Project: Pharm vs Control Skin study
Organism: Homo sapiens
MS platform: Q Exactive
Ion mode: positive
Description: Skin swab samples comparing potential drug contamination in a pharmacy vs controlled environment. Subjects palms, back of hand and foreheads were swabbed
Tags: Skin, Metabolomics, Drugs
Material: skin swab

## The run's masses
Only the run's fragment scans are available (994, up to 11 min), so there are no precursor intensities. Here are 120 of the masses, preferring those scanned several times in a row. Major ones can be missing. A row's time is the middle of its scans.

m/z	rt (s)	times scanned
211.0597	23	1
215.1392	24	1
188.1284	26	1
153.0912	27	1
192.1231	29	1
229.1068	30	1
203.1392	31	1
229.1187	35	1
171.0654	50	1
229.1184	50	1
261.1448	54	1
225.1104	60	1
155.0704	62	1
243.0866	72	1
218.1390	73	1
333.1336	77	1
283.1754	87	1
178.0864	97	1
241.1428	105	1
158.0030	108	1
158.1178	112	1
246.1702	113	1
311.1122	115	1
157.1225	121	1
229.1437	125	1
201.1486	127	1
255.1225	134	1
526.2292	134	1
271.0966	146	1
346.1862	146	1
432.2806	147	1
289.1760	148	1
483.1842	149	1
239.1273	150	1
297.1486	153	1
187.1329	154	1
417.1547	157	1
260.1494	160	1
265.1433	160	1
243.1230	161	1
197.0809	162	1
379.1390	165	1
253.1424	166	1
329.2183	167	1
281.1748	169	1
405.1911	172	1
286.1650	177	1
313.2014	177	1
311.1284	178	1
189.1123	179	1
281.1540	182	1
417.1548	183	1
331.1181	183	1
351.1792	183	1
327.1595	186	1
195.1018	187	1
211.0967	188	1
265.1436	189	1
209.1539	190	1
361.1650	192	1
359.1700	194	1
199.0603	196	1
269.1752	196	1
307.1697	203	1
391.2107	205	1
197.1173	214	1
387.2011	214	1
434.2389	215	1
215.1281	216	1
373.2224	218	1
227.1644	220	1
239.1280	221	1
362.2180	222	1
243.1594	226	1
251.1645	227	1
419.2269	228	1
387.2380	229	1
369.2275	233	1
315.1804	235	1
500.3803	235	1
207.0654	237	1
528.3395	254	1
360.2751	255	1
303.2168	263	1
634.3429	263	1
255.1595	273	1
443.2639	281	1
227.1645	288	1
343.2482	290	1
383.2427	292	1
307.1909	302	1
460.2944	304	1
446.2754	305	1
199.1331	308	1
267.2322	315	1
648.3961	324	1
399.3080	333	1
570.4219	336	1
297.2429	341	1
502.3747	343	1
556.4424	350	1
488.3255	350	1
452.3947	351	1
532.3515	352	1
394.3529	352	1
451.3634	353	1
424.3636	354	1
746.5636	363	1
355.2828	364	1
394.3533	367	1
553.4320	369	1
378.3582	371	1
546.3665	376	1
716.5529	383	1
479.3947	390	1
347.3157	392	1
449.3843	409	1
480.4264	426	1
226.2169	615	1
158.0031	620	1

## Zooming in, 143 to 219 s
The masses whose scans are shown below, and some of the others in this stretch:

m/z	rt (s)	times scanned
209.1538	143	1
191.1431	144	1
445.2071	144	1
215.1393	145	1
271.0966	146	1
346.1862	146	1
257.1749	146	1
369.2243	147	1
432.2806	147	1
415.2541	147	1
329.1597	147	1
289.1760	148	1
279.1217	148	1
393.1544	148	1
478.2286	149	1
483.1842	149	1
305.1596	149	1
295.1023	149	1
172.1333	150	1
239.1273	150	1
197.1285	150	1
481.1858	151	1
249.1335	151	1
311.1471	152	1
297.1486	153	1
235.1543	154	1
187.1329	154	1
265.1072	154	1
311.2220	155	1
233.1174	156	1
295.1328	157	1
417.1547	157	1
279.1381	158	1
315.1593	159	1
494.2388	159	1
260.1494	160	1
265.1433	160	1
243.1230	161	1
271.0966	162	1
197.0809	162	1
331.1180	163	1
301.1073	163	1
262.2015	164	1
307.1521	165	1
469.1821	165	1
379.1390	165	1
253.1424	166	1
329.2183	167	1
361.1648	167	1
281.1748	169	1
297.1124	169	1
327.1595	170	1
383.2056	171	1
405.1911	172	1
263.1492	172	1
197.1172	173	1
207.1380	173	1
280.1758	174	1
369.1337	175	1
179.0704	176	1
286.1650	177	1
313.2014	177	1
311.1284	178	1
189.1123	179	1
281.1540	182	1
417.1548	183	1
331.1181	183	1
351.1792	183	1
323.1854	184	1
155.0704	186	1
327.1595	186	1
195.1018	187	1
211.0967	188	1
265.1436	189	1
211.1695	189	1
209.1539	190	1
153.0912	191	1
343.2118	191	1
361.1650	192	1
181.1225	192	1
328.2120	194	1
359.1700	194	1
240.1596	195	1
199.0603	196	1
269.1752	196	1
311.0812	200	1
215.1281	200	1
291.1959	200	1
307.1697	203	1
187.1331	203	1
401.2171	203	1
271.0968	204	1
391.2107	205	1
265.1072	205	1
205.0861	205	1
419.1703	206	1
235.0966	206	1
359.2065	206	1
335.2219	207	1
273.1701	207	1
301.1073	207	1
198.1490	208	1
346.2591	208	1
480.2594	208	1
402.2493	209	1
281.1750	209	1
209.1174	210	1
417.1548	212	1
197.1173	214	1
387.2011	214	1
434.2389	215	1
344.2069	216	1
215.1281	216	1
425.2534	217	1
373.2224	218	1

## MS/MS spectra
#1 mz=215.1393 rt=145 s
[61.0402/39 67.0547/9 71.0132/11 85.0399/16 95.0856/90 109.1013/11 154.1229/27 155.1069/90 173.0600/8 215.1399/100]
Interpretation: [M+H]+ of C10H18N2O3; best candidate, uncertain: Dethiobiotin, CC1NC(=O)NC1CCCCCC(=O)O. Estimated probability 0.58.
Peak assignments: 67.0547: C5H7+ | 71.0132: C3H3O2+ | 85.0399: C3H5N2O+ | 95.0856: C7H11+ | 109.1013: C8H13+ | 154.1229: C9H16NO+ (loss of CH3NO2) | 155.1069: C9H15O2+ (loss of CH4N2O) | 215.1399: precursor
Structure candidates for C10H18N2O3 [M+H]+, most likely first: Dethiobiotin, CC1NC(=O)NC1CCCCCC(=O)O: 0.58 | not listed: 0.42

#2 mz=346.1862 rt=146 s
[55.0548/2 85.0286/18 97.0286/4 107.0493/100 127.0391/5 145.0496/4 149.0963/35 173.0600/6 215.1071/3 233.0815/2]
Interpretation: Likely Rhododendrin, CC(CCc1ccc(O)cc1)OC1OC(CO)C(O)C(O)C1O or a close isomer (C16H24O7, [M+NH4]+). Estimated probability 0.70.
Peak assignments: 85.0286: C4H5O2+ | 107.0493: C7H7O+ | 127.0391: C6H7O3+ | 145.0496: C6H9O4+ | 149.0963: C10H13O+ | 173.0600: C11H9O2+

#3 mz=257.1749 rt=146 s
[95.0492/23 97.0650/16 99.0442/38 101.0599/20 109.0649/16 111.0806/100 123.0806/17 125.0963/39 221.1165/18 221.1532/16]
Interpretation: Ion formula probably C14H25O4+. Estimated probability 0.86.
Peak assignments: 95.0492: C6H7O+ | 97.0650: C6H9O+ | 99.0442: C5H7O2+ | 101.0599: C5H9O2+ | 109.0649: C7H9O+ | 111.0806: C7H11O+ | 123.0806: C8H11O+ | 125.0963: C8H13O+ | 221.1532: C14H21O2+ (loss of 2 H2O)

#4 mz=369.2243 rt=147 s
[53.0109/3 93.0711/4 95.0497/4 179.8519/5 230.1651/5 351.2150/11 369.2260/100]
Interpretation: Ion formula probably C18H34NaO6+. This scan alone may not settle the call. Estimated probability 0.87.
Peak assignments: 95.0497: C6H7O+ | 351.2150: C18H32NaO5+ (loss of H2O) | 369.2260: precursor

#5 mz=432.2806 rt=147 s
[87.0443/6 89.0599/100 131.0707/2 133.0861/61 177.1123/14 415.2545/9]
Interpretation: Likely Nonaethylene glycol, OCCOCCOCCOCCOCCOCCOCCOCCOCCO (C18H38O10, [M+NH4]+). Estimated probability 0.88.
Peak assignments: 87.0443: C4H7O2+ | 89.0599: C4H9O2+ (*CCOCCO) | 133.0861: C6H13O3+ (*CCOCCOCCO) | 177.1123: C8H17O4+ (*CCOCCOCCOCCO) | 415.2545: C18H39O10+ (loss of NH3)
Structure candidates for C18H38O10 [M+NH4]+, most likely first: Nonaethylene glycol, OCCOCCOCCOCCOCCOCCOCCOCCOCCO: 0.88 | not listed: 0.12

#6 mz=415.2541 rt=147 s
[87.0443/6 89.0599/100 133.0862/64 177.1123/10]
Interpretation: Elutes with scan 5, and together they fit one molecule, C18H38O10, as [M+NH4]+ there and [M+H]+ here. Likely Nonaethylene glycol, OCCOCCOCCOCCOCCOCCOCCOCCOCCO (C18H38O10, [M+H]+). Estimated probability 0.73.
Peak assignments: 87.0443: C4H7O2+ | 89.0599: C4H9O2+ (*CCOCCO) | 133.0862: C6H13O3+ (*CCOCCOCCO) | 177.1123: C8H17O4+ (*CCOCCOCCOCCO)
Structure candidates for C18H38O10 [M+H]+, most likely first: Nonaethylene glycol, OCCOCCOCCOCCOCCOCCOCCOCCOCCO: 0.73 | not listed: 0.27

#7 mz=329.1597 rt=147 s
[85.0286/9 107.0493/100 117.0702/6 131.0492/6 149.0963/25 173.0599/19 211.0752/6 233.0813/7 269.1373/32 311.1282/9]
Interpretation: Elutes with scan 2, and together they fit one molecule, C16H24O7, as [M+NH4]+ there and [M+H]+ here. [M+H]+ of C16H24O7; a weak lead is Rhododendrin, CC(CCc1ccc(O)cc1)OC1OC(CO)C(O)C(O)C1O or something close to it. Estimated probability 0.51.
Peak assignments: 85.0286: C4H5O2+ | 107.0493: C7H7O+ | 117.0702: C9H9+ | 131.0492: C9H7O+ | 149.0963: C10H13O+ | 173.0599: C11H9O2+ | 211.0752: C14H11O2+ | 233.0813: C13H13O4+
Structure candidates for C16H24O7 [M+H]+, most likely first: Rhododendrin, CC(CCc1ccc(O)cc1)OC1OC(CO)C(O)C(O)C1O: 0.38 | CC(O)CCc1ccc(OC2OC(CO)C(O)C(O)C2O)cc1: 0.06 | not listed: 0.56

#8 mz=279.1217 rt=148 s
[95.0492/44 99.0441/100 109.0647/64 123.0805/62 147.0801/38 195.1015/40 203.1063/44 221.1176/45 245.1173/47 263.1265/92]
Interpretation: Ion formula probably C13H20NaO5+. This ion alone may not settle the call. Estimated probability 0.81.
Peak assignments: 95.0492: C6H7O+ | 99.0441: C5H7O2+ | 109.0647: C7H9O+ | 123.0805: C8H11O+ | 147.0801: C10H11O+ | 195.1015: C11H15O3+ (loss of C2H5NaO2) | 203.1063: C13H15O2+ | 221.1176: C13H17O3+

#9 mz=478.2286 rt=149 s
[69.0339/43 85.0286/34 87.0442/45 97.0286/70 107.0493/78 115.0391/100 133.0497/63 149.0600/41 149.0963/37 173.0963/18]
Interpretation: C21H32O11, [M+NH4]+, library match (level 2). SMILES CC(CCc1ccc(O)cc1)OC1OC(COC2OCC(O)(CO)C2O)C(O)C(O)C1O Isomers are not excluded.
Peak assignments: 69.0339: C4H5O+ | 85.0286: C4H5O2+ | 87.0442: C4H7O2+ | 97.0286: C5H5O2+ | 107.0493: C7H7O+ | 115.0391: C5H7O3+ | 133.0497: C5H9O4+ | 149.0600: C9H9O2+ | 149.0963: C10H13O+ | 173.0963: C12H13O+

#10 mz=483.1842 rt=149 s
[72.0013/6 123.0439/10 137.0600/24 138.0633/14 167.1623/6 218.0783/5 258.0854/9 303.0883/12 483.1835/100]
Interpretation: Appears at about the same time as scan 9, and together they fit one molecule, C21H32O11, as [M+NH4]+ there and [M+Na]+ here. From this scan alone: Low-mass fragments fit 137.0600 C8H9O2+, 123.0439 C7H7O2+. No formula scored well. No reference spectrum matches.

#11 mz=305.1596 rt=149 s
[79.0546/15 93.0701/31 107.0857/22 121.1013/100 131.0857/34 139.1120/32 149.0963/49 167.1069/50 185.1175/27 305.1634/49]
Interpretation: C14H25O7+; most likely C14H24O7 as [M+H]+. No structure assigned. Estimated probability 0.80.
Peak assignments: 79.0546: C6H7+ | 93.0701: C7H9+ | 107.0857: C8H11+ | 121.1013: C9H13+ | 131.0857: C10H11+ | 139.1120: C9H15O+ | 149.0963: C10H13O+ | 167.1069: C10H15O2+ | 185.1175: C10H17O3+ | 305.1634: precursor

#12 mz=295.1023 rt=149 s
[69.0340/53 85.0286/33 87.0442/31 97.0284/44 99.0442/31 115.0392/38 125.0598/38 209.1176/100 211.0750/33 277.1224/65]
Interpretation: C11H19O9+; most likely C11H18O9 as [M+H]+. No structure assigned. Estimated probability 0.73.
Peak assignments: 69.0340: C4H5O+ | 85.0286: C4H5O2+ | 87.0442: C4H7O2+ | 97.0284: C5H5O2+ | 99.0442: C5H7O2+ | 115.0392: C5H7O3+ | 125.0598: C7H9O2+

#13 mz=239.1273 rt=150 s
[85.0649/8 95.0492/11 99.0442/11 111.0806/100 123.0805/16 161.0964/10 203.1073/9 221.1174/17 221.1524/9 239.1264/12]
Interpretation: Composition C13H19O4+; not identified further. This scan alone may not settle the call. Estimated probability 0.90.
Peak assignments: 85.0649: C5H9O+ | 95.0492: C6H7O+ | 99.0442: C5H7O2+ | 111.0806: C7H11O+ | 123.0805: C8H11O+ | 161.0964: C11H13O+ (loss of C2H6O3) | 203.1073: C13H15O2+ (loss of 2 H2O) | 221.1174: C13H17O3+ (loss of H2O) | 239.1264: precursor

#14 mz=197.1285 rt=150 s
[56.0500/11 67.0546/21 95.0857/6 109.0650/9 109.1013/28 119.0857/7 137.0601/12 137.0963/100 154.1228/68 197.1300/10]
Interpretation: C10H17N2O2+; most likely C10H16N2O2 as [M+H]+. No structure assigned. Estimated probability 0.84.
Peak assignments: 56.0500: C3H6N+ | 67.0546: C5H7+ | 95.0857: C7H11+ | 109.0650: C7H9O+ (loss of C3H8N2O) | 109.1013: C8H13+ (loss of C2H4N2O2) | 119.0857: C9H11+ (loss of CH6N2O2) | 137.0601: C8H9O2+ (loss of C2H8N2) | 137.0963: C9H13O+ (loss of CH4N2O) | 154.1228: C9H16NO+ (loss of HNCO) | 197.1300: precursor

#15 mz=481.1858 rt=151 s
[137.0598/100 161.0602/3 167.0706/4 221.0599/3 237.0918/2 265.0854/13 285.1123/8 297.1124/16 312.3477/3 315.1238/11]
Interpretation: Ion formula probably C27H29O8+. Estimated probability 0.86.
Peak assignments: 137.0598: C8H9O2+ | 265.0854: C17H13O3+ | 285.1123: C17H17O4+ | 297.1124: C18H17O4+ | 315.1238: C18H19O5+

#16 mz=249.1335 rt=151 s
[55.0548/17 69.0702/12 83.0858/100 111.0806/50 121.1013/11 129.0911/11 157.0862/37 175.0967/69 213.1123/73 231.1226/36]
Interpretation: A weak lead: MG 8:1;O2, C11H20O6, [M+H]+. Estimated probability 0.57.
Peak assignments: 55.0548: C4H7+ | 69.0702: C5H9+ | 83.0858: C6H11+ | 111.0806: C7H11O+ | 121.1013: C9H13+ | 129.0911: C7H13O2+ | 157.0862: C8H13O3+ (loss of C3H8O3) | 175.0967: C8H15O4+ (loss of C3H6O2) | 213.1123: C11H17O4+ (loss of 2 H2O) | 231.1226: C11H19O5+ (loss of H2O)

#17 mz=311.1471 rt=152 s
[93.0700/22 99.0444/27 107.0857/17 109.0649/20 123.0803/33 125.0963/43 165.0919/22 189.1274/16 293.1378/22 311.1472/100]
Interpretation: C14H24NaO6+; most likely C14H24O6 as [M+Na]+. No structure assigned. Estimated probability 0.91.
Peak assignments: 93.0700: C7H9+ | 99.0444: C5H7O2+ | 107.0857: C8H11+ | 109.0649: C7H9O+ | 123.0803: C8H11O+ | 125.0963: C8H13O+ | 165.0919: C10H13O2+ | 189.1274: C13H17O+ | 311.1472: precursor

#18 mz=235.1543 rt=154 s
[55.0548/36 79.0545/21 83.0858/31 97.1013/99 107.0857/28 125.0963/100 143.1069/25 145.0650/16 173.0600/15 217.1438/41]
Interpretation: A weak lead: MG 8:0;O, C11H22O5, [M+H]+. Estimated probability 0.85.
Peak assignments: 55.0548: C4H7+ | 79.0545: C6H7+ | 83.0858: C6H11+ | 97.1013: C7H13+ | 107.0857: C8H11+ | 125.0963: C8H13O+ | 143.1069: C8H15O2+ (loss of C3H8O3) | 217.1438: C11H21O4+ (loss of H2O)

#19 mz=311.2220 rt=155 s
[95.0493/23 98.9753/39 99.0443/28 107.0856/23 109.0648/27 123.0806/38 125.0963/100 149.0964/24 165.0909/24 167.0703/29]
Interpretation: C18H31O4+; most likely C18H30O4 as [M+H]+. No structure assigned. Estimated probability 0.84.
Peak assignments: 95.0493: C6H7O+ | 99.0443: C5H7O2+ | 107.0856: C8H11+ | 109.0648: C7H9O+ | 123.0806: C8H11O+ | 125.0963: C8H13O+ | 149.0964: C10H13O+ | 165.0909: C10H13O2+ | 167.0703: C9H11O3+

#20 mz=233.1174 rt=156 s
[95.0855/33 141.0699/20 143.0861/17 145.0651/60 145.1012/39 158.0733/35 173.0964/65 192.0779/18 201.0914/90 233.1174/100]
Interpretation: Composition C14H17O3+; not identified further. Estimated probability 0.99.
Peak assignments: 95.0855: C7H11+ | 141.0699: C11H9+ (loss of C3H8O3) | 143.0861: C11H11+ (loss of C3H6O3) | 145.0651: C10H9O+ (loss of C4H8O2) | 145.1012: C11H13+ (loss of C3H4O3) | 158.0733: C11H10O+• | 173.0964: C12H13O+ (loss of C2H4O2) | 192.0779: C11H12O3+• | 201.0914: C13H13O2+ (loss of CH4O) | 233.1174: precursor

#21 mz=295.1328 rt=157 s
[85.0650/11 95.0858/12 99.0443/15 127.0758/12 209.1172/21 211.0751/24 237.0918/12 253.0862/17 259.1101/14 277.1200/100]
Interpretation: C19H19O3+; most likely C19H18O3 as [M+H]+. No structure assigned. This scan alone may not settle the call. Estimated probability 0.70.
Peak assignments: 85.0650: C5H9O+ | 95.0858: C7H11+ | 99.0443: C5H7O2+ | 127.0758: C7H11O2+ | 211.0751: C14H11O2+ (loss of C5H8O) | 237.0918: C16H13O2+ (loss of C3H6O) | 253.0862: C16H13O3+ (loss of C3H6)

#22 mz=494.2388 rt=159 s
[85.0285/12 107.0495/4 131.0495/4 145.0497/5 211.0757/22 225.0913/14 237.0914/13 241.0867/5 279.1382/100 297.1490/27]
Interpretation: C25H36NO9+; most likely C25H32O9 as [M+NH4]+. No structure assigned. Some main peaks are unassigned, so the spectrum may be mixed.

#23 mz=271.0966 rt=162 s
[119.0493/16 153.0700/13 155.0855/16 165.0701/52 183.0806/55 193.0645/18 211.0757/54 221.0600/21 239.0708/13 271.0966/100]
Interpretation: [M+H]+ of C16H14O4; a weak lead is COc1cc(C=Cc2ccc(O)c(C=O)c2)ccc1O or something close to it. Estimated probability 0.50.
Peak assignments: 119.0493: C8H7O+ | 153.0700: C12H9+ | 155.0855: C12H11+ | 165.0701: C13H9+ | 183.0806: C13H11O+ (loss of C3H4O3) | 193.0645: C14H9O+ (loss of C2H6O3) | 211.0757: C14H11O2+ (loss of C2H4O2) | 221.0600: C15H9O2+ | 239.0708: C15H11O3+ (loss of CH4O) | 271.0966: precursor
Structure candidates for C16H14O4 [M+H]+, most likely first: COc1cc(C=Cc2ccc(O)c(C=O)c2)ccc1O: 0.12 | COc1cc(C=Cc2ccc(O)cc2)cc(C=O)c1O (in silico): 0.05 | not listed: 0.83

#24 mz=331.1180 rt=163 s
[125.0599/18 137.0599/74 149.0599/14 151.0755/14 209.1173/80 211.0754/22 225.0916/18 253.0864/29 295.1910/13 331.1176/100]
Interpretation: Composition C18H19O6+; not identified further. Estimated probability 0.95.
Peak assignments: 125.0599: C7H9O2+ | 137.0599: C8H9O2+ | 149.0599: C9H9O2+ | 151.0755: C9H11O2+ | 211.0754: C14H11O2+ | 225.0916: C15H13O2+ | 253.0864: C16H13O3+ (loss of C2H6O3) | 331.1176: precursor
Structure candidates for C18H18O6 [M+H]+, most likely first: Ficusal, COc1cc(C2Oc3c(OC)cc(C=O)cc3C2CO)ccc1O: 0.07 | COc1cc(O)cc(C2Oc3c(OC)cc(C=O)cc3C2CO)c1: 0.03 | not listed: 0.90

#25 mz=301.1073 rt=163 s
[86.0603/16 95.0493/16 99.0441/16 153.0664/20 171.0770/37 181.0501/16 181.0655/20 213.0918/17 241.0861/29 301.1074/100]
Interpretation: Mass differences fit C2H4O2 to 241.0861. Low-mass fragments fit 171.0770 C7H11N2O3+, 153.0664 C7H9N2O2+, 99.0441 C5H7O2+, 95.0493 C6H7O+, 86.0603 C4H8NO+. No formula scored well. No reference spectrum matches.

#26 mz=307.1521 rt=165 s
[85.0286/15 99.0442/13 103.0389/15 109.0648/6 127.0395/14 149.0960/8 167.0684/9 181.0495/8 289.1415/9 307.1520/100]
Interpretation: C15H24NaO5+; most likely C15H24O5 as [M+Na]+. No structure assigned. Estimated probability 0.90.
Peak assignments: 85.0286: C4H5O2+ | 99.0442: C5H7O2+ | 103.0389: C4H7O3+ | 109.0648: C7H9O+ | 127.0395: C6H7O3+ | 149.0960: C10H13O+ | 167.0684: C7H12NaO3+ | 181.0495: C9H9O4+ | 289.1415: C15H22NaO4+ (loss of H2O) | 307.1520: precursor

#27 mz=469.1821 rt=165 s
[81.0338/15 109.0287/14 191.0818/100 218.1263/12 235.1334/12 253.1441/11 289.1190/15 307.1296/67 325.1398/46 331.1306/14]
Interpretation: Ion formula probably C21H29N2O10+. This scan alone may not settle the call. Estimated probability 0.83.
Peak assignments: 81.0338: C5H5O+ | 109.0287: C6H5O2+ | 191.0818: C10H11N2O2+ | 235.1334: C14H19O3+ | 253.1441: C14H21O4+ | 289.1190: C15H17N2O4+ | 307.1296: C15H19N2O5+ | 325.1398: C15H21N2O6+

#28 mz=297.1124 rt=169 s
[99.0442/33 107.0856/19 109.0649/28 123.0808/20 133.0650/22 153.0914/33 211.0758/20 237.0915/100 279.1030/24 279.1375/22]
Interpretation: Composition C18H17O4+; not identified further. Possibly formed in the source. Estimated probability 0.99.
Peak assignments: 99.0442: C5H7O2+ | 107.0856: C8H11+ | 109.0649: C7H9O+ | 123.0808: C8H11O+ | 133.0650: C9H9O+ | 211.0758: C14H11O2+ (loss of C4H6O2) | 237.0915: C16H13O2+ (loss of C2H4O2) | 279.1030: C18H15O3+ (loss of H2O)

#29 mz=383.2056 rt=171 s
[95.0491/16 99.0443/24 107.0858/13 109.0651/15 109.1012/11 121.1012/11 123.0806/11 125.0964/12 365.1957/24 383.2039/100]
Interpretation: Mass differences fit H2O to 365.1957. Low-mass fragments fit 125.0964 C8H13O+, 123.0806 C8H11O+, 121.1012 C9H13+, 109.1012 C8H13+, 109.0651 C7H9O+, 107.0858 C8H11+, 99.0443 C5H7O2+, 95.0491 C6H7O+. Candidate ion formulas, none certain: C14H32N4O6P+ 0.13; C19H28N4NaO3+ 0.09. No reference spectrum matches.

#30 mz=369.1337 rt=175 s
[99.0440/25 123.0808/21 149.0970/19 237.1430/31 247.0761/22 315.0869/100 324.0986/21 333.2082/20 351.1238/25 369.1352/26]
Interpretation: Composition C21H21O6+; not identified further. Estimated probability 0.97.
Peak assignments: 99.0440: C5H7O2+ | 123.0808: C8H11O+ | 149.0970: C10H13O+ | 247.0761: C17H11O2+ | 315.0869: C17H15O6+ (loss of C4H6) | 351.1238: C21H19O5+ (loss of H2O) | 369.1352: precursor

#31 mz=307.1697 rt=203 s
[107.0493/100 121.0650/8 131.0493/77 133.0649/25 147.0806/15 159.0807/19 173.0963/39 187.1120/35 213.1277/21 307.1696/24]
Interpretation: Composition C21H23O2+; not identified further. Estimated probability 0.98.
Peak assignments: 107.0493: C7H7O+ | 121.0650: C8H9O+ | 131.0493: C9H7O+ | 133.0649: C9H9O+ | 147.0806: C10H11O+ | 159.0807: C11H11O+ | 173.0963: C12H13O+ | 187.1120: C13H15O+ | 213.1277: C15H17O+ (loss of C6H6O) | 307.1696: precursor

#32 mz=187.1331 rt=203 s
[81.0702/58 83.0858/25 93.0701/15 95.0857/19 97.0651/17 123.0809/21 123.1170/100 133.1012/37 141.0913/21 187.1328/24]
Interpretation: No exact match. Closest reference: 3-hydroxy-8-undecenoic acid, CCC=CCCCCC(O)CC(=O)O ([M+H]+ 201.1485), shifted by -14.0157 (-CH2). That gives C10H18O3 ([M+H]+). The formula is firmer than the structure.
Peak assignments: 81.0702: C6H9+ | 83.0858: C6H11+ | 93.0701: C7H9+ | 95.0857: C7H11+ (loss of C3H8O3) | 97.0651: C6H9O+ (loss of C4H10O2) | 123.0809: C8H11O+ | 123.1170: C9H15+ (loss of CH2O2 + H2O) | 133.1012: C10H13+ (loss of 3 H2O) | 187.1328: precursor

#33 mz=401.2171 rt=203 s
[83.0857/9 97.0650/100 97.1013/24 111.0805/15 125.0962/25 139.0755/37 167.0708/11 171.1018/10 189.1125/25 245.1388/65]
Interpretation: C20H33O8+ fits the precursor's mass; [M+H]+ of C20H32O8. Structure not assigned.
Peak assignments: 83.0857: C6H11+ | 97.0650: C6H9O+ | 97.1013: C7H13+ | 111.0805: C7H11O+ | 125.0962: C8H13O+ | 139.0755: C8H11O2+ | 167.0708: C9H11O3+ | 171.1018: C9H15O3+ | 189.1125: C9H17O4+ | 245.1388: C12H21O5+

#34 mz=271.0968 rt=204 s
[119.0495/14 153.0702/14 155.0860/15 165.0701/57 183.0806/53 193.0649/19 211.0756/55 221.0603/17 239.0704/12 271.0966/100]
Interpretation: C16H15O4+; most likely C16H14O4 as [M+H]+. No structure assigned. Estimated probability 0.92. Likely class: Stilbenes.
Peak assignments: 119.0495: C8H7O+ | 153.0702: C12H9+ | 155.0860: C12H11+ | 165.0701: C13H9+ | 183.0806: C13H11O+ (loss of C3H4O3) | 193.0649: C14H9O+ (loss of C2H6O3) | 211.0756: C14H11O2+ (loss of C2H4O2) | 221.0603: C15H9O2+ | 239.0704: C15H11O3+ (loss of CH4O) | 271.0966: precursor
Structure candidates for C16H14O4 [M+H]+, most likely first: COc1cc(C=Cc2ccc(O)c(C=O)c2)ccc1O: 0.12 | COc1cc(C=Cc2ccc(O)cc2)cc(C=O)c1O (in silico): 0.05 | not listed: 0.83

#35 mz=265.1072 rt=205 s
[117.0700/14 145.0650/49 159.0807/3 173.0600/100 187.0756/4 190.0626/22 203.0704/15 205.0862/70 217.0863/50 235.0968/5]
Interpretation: Composition C14H17O5+; not identified further. Estimated probability 1.00.
Peak assignments: 117.0700: C9H9+ | 145.0650: C10H9O+ | 173.0600: C11H9O2+ (loss of C3H8O3) | 190.0626: C11H10O3+• | 203.0704: C12H11O3+ (loss of C2H6O2) | 205.0862: C12H13O3+ (loss of C2H4O2) | 217.0863: C13H13O3+ (loss of CH4O2) | 235.0968: C13H15O4+ (loss of CH2O)

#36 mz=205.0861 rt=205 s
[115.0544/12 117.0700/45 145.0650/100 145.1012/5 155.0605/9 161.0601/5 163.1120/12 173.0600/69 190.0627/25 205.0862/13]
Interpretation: Level 3: related to the [M+H-H2O]+ ion of Sinapyl alcohol, COc1cc(C=CCO)cc(OC)c1O, with +C (+12.0000 Da). That gives C12H13O3+. The link is tentative.
Peak assignments: 115.0544: C9H7+ (loss of C3H6O3) | 117.0700: C9H9+ (loss of C3H4O3) | 145.0650: C10H9O+ (loss of C2H4O2) | 161.0601: C10H9O2+ (loss of C2H4O) | 173.0600: C11H9O2+ (loss of CH4O) | 190.0627: C11H10O3+• | 205.0862: precursor

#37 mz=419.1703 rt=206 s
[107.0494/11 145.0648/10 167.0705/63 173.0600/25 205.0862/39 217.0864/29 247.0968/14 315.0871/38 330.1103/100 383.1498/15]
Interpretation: Tentative: syringaresinol (C22H26O8, [M+H]+), COc1cc(C2OCC3C(c4cc(OC)c(O)c(OC)c4)OCC23)cc(OC)c1O, or a close isomer.
Peak assignments: 107.0494: C7H7O+ | 145.0648: C10H9O+ | 167.0705: C9H11O3+ | 173.0600: C11H9O2+ | 205.0862: C12H13O3+ | 217.0864: C13H13O3+ | 247.0968: C14H15O4+ | 315.0871: C17H15O6+ | 330.1103: C18H18O6+•

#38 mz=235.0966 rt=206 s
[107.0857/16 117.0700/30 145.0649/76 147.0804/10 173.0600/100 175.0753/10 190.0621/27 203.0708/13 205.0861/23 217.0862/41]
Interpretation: Composition C13H15O4+; not identified further. Estimated probability 1.00.
Peak assignments: 107.0857: C8H11+ | 117.0700: C9H9+ | 145.0649: C10H9O+ (loss of C3H6O3) | 147.0804: C10H11O+ (loss of C3H4O3) | 173.0600: C11H9O2+ (loss of C2H6O2) | 175.0753: C11H11O2+ (loss of C2H4O2) | 190.0621: C11H10O3+• | 203.0708: C12H11O3+ (loss of CH4O) | 205.0861: C12H13O3+ (loss of CH2O) | 217.0862: C13H13O3+ (loss of H2O)

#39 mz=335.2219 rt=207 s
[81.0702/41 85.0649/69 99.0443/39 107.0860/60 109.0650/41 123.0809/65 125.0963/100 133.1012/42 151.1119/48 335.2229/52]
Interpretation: Composition C20H31O4+; not identified further. Estimated probability 1.00.
Peak assignments: 81.0702: C6H9+ | 85.0649: C5H9O+ | 99.0443: C5H7O2+ | 107.0860: C8H11+ | 109.0650: C7H9O+ | 123.0809: C8H11O+ | 125.0963: C8H13O+ | 133.1012: C10H13+ | 151.1119: C10H15O+ | 335.2229: precursor

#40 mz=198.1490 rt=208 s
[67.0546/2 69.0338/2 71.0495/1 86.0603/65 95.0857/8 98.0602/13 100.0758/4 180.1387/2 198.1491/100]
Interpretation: Composition C11H20NO2+; not identified further. Estimated probability 1.00. Likely class: Pyrrolidines.
Peak assignments: 86.0603: C4H8NO+ | 95.0857: C7H11+ | 98.0602: C5H8NO+ | 100.0758: C5H10NO+ (loss of C6H10O) | 198.1491: precursor

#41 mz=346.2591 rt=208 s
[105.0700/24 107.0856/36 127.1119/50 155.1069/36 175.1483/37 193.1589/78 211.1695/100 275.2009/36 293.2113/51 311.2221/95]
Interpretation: C18H36NO5+; most likely C18H32O5 as [M+NH4]+. No structure assigned. Estimated probability 0.91.
Peak assignments: 105.0700: C8H9+ | 107.0856: C8H11+ | 127.1119: C8H15O+ | 155.1069: C9H15O2+ | 175.1483: C13H19+ | 211.1695: C13H23O2+ | 275.2009: C18H27O2+ | 293.2113: C18H29O3+ (loss of 2 H2O + NH3) | 311.2221: C18H31O4+ (loss of H2O + NH3)

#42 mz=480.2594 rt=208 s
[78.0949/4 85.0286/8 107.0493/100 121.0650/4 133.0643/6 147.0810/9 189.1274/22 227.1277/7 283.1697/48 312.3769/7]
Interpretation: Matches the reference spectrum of 2-[1,7-bis(4-hydroxyphenyl)heptan-3-yloxy]-6-(hydroxymethyl)oxane-3,4,5-triol. Formula C25H34O8, ion [M+NH4]+, structure OCC1OC(OC(CCCCc2ccc(O)cc2)CCc2ccc(O)cc2)C(O)C(O)C1O. No standard was run, so an isomer is possible.
Peak assignments: 85.0286: C4H5O2+ | 107.0493: C7H7O+ | 133.0643: C9H9O+ | 147.0810: C10H11O+ | 189.1274: C13H17O+ | 283.1697: C19H23O2+

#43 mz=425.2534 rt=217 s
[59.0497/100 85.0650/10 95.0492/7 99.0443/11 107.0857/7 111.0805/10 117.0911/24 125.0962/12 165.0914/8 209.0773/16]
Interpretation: Candidate ion formulas, none certain: C23H37O7+ 0.61. Under C23H37O7+: peaks explained: 165.0914 C10H13O2+, 125.0962 C8H13O+, 117.0911 C6H13O2+, 111.0805 C7H11O+, 107.0857 C8H11+, 99.0443 C5H7O2+, 95.0492 C6H7O+, 85.0650 C5H9O+, 59.0497 C3H7O+. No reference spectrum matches.

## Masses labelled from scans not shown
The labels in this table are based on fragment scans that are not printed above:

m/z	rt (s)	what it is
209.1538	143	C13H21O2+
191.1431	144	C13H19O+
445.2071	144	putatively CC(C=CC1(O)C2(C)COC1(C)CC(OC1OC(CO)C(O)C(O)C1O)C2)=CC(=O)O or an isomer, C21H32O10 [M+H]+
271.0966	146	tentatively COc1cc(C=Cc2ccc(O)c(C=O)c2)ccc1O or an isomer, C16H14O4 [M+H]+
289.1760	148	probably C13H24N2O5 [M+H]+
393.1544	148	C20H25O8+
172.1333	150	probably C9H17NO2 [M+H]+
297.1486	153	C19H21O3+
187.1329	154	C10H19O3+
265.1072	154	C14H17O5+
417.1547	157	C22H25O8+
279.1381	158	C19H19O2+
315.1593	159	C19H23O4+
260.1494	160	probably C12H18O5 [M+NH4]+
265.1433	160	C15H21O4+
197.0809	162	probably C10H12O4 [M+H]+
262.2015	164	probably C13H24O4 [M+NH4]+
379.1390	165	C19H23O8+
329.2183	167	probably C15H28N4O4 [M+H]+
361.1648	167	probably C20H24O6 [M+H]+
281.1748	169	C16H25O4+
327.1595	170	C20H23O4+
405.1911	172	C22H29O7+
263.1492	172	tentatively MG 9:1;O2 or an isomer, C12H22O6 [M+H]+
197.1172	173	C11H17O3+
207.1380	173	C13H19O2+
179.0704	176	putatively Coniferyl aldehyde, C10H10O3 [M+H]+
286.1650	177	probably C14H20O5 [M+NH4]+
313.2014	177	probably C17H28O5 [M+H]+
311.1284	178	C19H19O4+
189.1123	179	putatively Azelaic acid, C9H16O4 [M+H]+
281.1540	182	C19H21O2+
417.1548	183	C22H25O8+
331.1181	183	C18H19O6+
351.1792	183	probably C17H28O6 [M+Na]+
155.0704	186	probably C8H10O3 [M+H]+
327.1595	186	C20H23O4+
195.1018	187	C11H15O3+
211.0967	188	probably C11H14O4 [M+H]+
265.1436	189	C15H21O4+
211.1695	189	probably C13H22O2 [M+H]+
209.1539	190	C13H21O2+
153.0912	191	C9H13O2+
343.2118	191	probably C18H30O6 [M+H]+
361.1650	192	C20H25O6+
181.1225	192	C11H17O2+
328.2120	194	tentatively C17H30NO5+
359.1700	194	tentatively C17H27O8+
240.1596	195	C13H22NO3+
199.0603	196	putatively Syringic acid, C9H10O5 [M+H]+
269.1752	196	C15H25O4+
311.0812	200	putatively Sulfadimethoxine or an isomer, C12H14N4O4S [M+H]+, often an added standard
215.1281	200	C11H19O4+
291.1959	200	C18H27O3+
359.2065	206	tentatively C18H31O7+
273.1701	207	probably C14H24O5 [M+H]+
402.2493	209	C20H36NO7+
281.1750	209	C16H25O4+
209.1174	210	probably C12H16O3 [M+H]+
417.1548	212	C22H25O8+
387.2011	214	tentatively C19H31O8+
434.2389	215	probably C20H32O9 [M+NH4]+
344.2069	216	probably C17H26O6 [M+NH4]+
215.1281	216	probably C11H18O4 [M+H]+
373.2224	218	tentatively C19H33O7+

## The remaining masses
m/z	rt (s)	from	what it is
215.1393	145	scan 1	tentatively Dethiobiotin, C10H18N2O3 [M+H]+
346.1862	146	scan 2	likely Rhododendrin or an isomer, C16H24O7 [M+NH4]+
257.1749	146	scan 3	tentatively C14H25O4+
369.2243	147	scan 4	tentatively C18H34NaO6+
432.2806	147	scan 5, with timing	probably [M+NH4]+ of the molecule that gives 415.2541 (likely Nonaethylene glycol), usually a lab contaminant
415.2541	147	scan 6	likely Nonaethylene glycol, C18H38O10 [M+H]+, usually a lab contaminant
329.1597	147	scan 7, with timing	probably [M+H]+ of the molecule that gives 346.1862 (likely Rhododendrin or an isomer)
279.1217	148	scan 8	tentatively C13H20NaO5+
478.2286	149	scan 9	putatively CC(CCc1ccc(O)cc1)OC1OC(COC2OCC(O)(CO)C2O)C(O)C(O)C1O or an isomer, C21H32O11 [M+NH4]+
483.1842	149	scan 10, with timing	probably [M+Na]+ of the molecule that gives 478.2286 (C21H32O11)
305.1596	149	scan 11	probably C14H24O7 [M+H]+
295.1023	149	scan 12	probably C11H18O9 [M+H]+
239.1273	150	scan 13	probably C13H19O4+
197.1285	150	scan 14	probably C10H16N2O2 [M+H]+
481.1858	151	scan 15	tentatively C27H29O8+
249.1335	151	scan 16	tentatively MG 8:1;O2, C11H20O6 [M+H]+
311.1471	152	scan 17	probably C14H24O6 [M+Na]+
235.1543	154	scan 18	tentatively MG 8:0;O, C11H22O5 [M+H]+
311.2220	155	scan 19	probably C18H30O4 [M+H]+
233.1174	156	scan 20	C14H17O3+
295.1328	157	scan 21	probably C19H18O3 [M+H]+
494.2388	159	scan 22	probably C25H32O9 [M+NH4]+ (the spectrum may be mixed)
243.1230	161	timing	probably [M+H]+ of the molecule that gives 260.1494 (C12H18O5)
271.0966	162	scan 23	tentatively COc1cc(C=Cc2ccc(O)c(C=O)c2)ccc1O or an isomer, C16H14O4 [M+H]+
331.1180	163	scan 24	C18H19O6+
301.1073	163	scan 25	unlabelled
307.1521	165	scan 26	probably C15H24O5 [M+Na]+
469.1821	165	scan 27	tentatively C21H29N2O10+
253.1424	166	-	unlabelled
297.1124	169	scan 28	C18H17O4+
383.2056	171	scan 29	unlabelled
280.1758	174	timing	probably [M+NH4]+ of the molecule that gives 263.1492 (tentatively MG 9:1;O2 or an isomer)
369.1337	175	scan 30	C21H21O6+
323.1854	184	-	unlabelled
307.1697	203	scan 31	C21H23O2+
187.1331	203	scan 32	probably C10H18O3 [M+H]+
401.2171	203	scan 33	probably C20H32O8 [M+H]+
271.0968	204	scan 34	probably C16H14O4 [M+H]+
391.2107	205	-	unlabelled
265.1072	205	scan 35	C14H17O5+
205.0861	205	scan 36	C12H13O3+
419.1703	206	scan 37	tentatively syringaresinol or an isomer, C22H26O8 [M+H]+
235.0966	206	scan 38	C13H15O4+
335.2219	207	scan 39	C20H31O4+
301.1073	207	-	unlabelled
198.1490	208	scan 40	C11H20NO2+
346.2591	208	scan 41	probably C18H32O5 [M+NH4]+
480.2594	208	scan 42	putatively 2-[1,7-bis(4-hydroxyphenyl)heptan-3-yloxy]-6-(hydroxymethyl)oxane-3,4,5-triol or an isomer, C25H34O8 [M+NH4]+
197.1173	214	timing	probably [M+H-H2O]+ of the molecule that gives 215.1281 (C11H18O4)
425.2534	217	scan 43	unlabelled

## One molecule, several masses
- At 146 s, 2 masses probably come from one molecule, likely Rhododendrin or an isomer (C16H24O7): 346.1862 [M+NH4]+ and 329.1597 [M+H]+.
- At 147 s, 2 masses probably come from one molecule, likely Nonaethylene glycol (C18H38O10), usually a lab contaminant: 415.2541 [M+H]+ and 432.2806 [M+NH4]+.
- At 149 s, 2 masses probably come from one molecule, putatively CC(CCc1ccc(O)cc1)OC1OC(COC2OCC(O)(CO)C2O)C(O)C(O)C1O or an isomer (C21H32O11): 478.2286 [M+NH4]+ and 483.1842 [M+Na]+.
- At 160 s, 2 masses probably come from one molecule, C12H18O5: 260.1494 [M+NH4]+ and 243.1230 [M+H]+.
- At 172 s, 2 masses probably come from one molecule, tentatively MG 9:1;O2 or an isomer (C12H22O6): 263.1492 [M+H]+ and 280.1758 [M+NH4]+.
- At 216 s, 2 masses probably come from one molecule, C11H18O4: 215.1281 [M+H]+ and 197.1173 [M+H-H2O]+.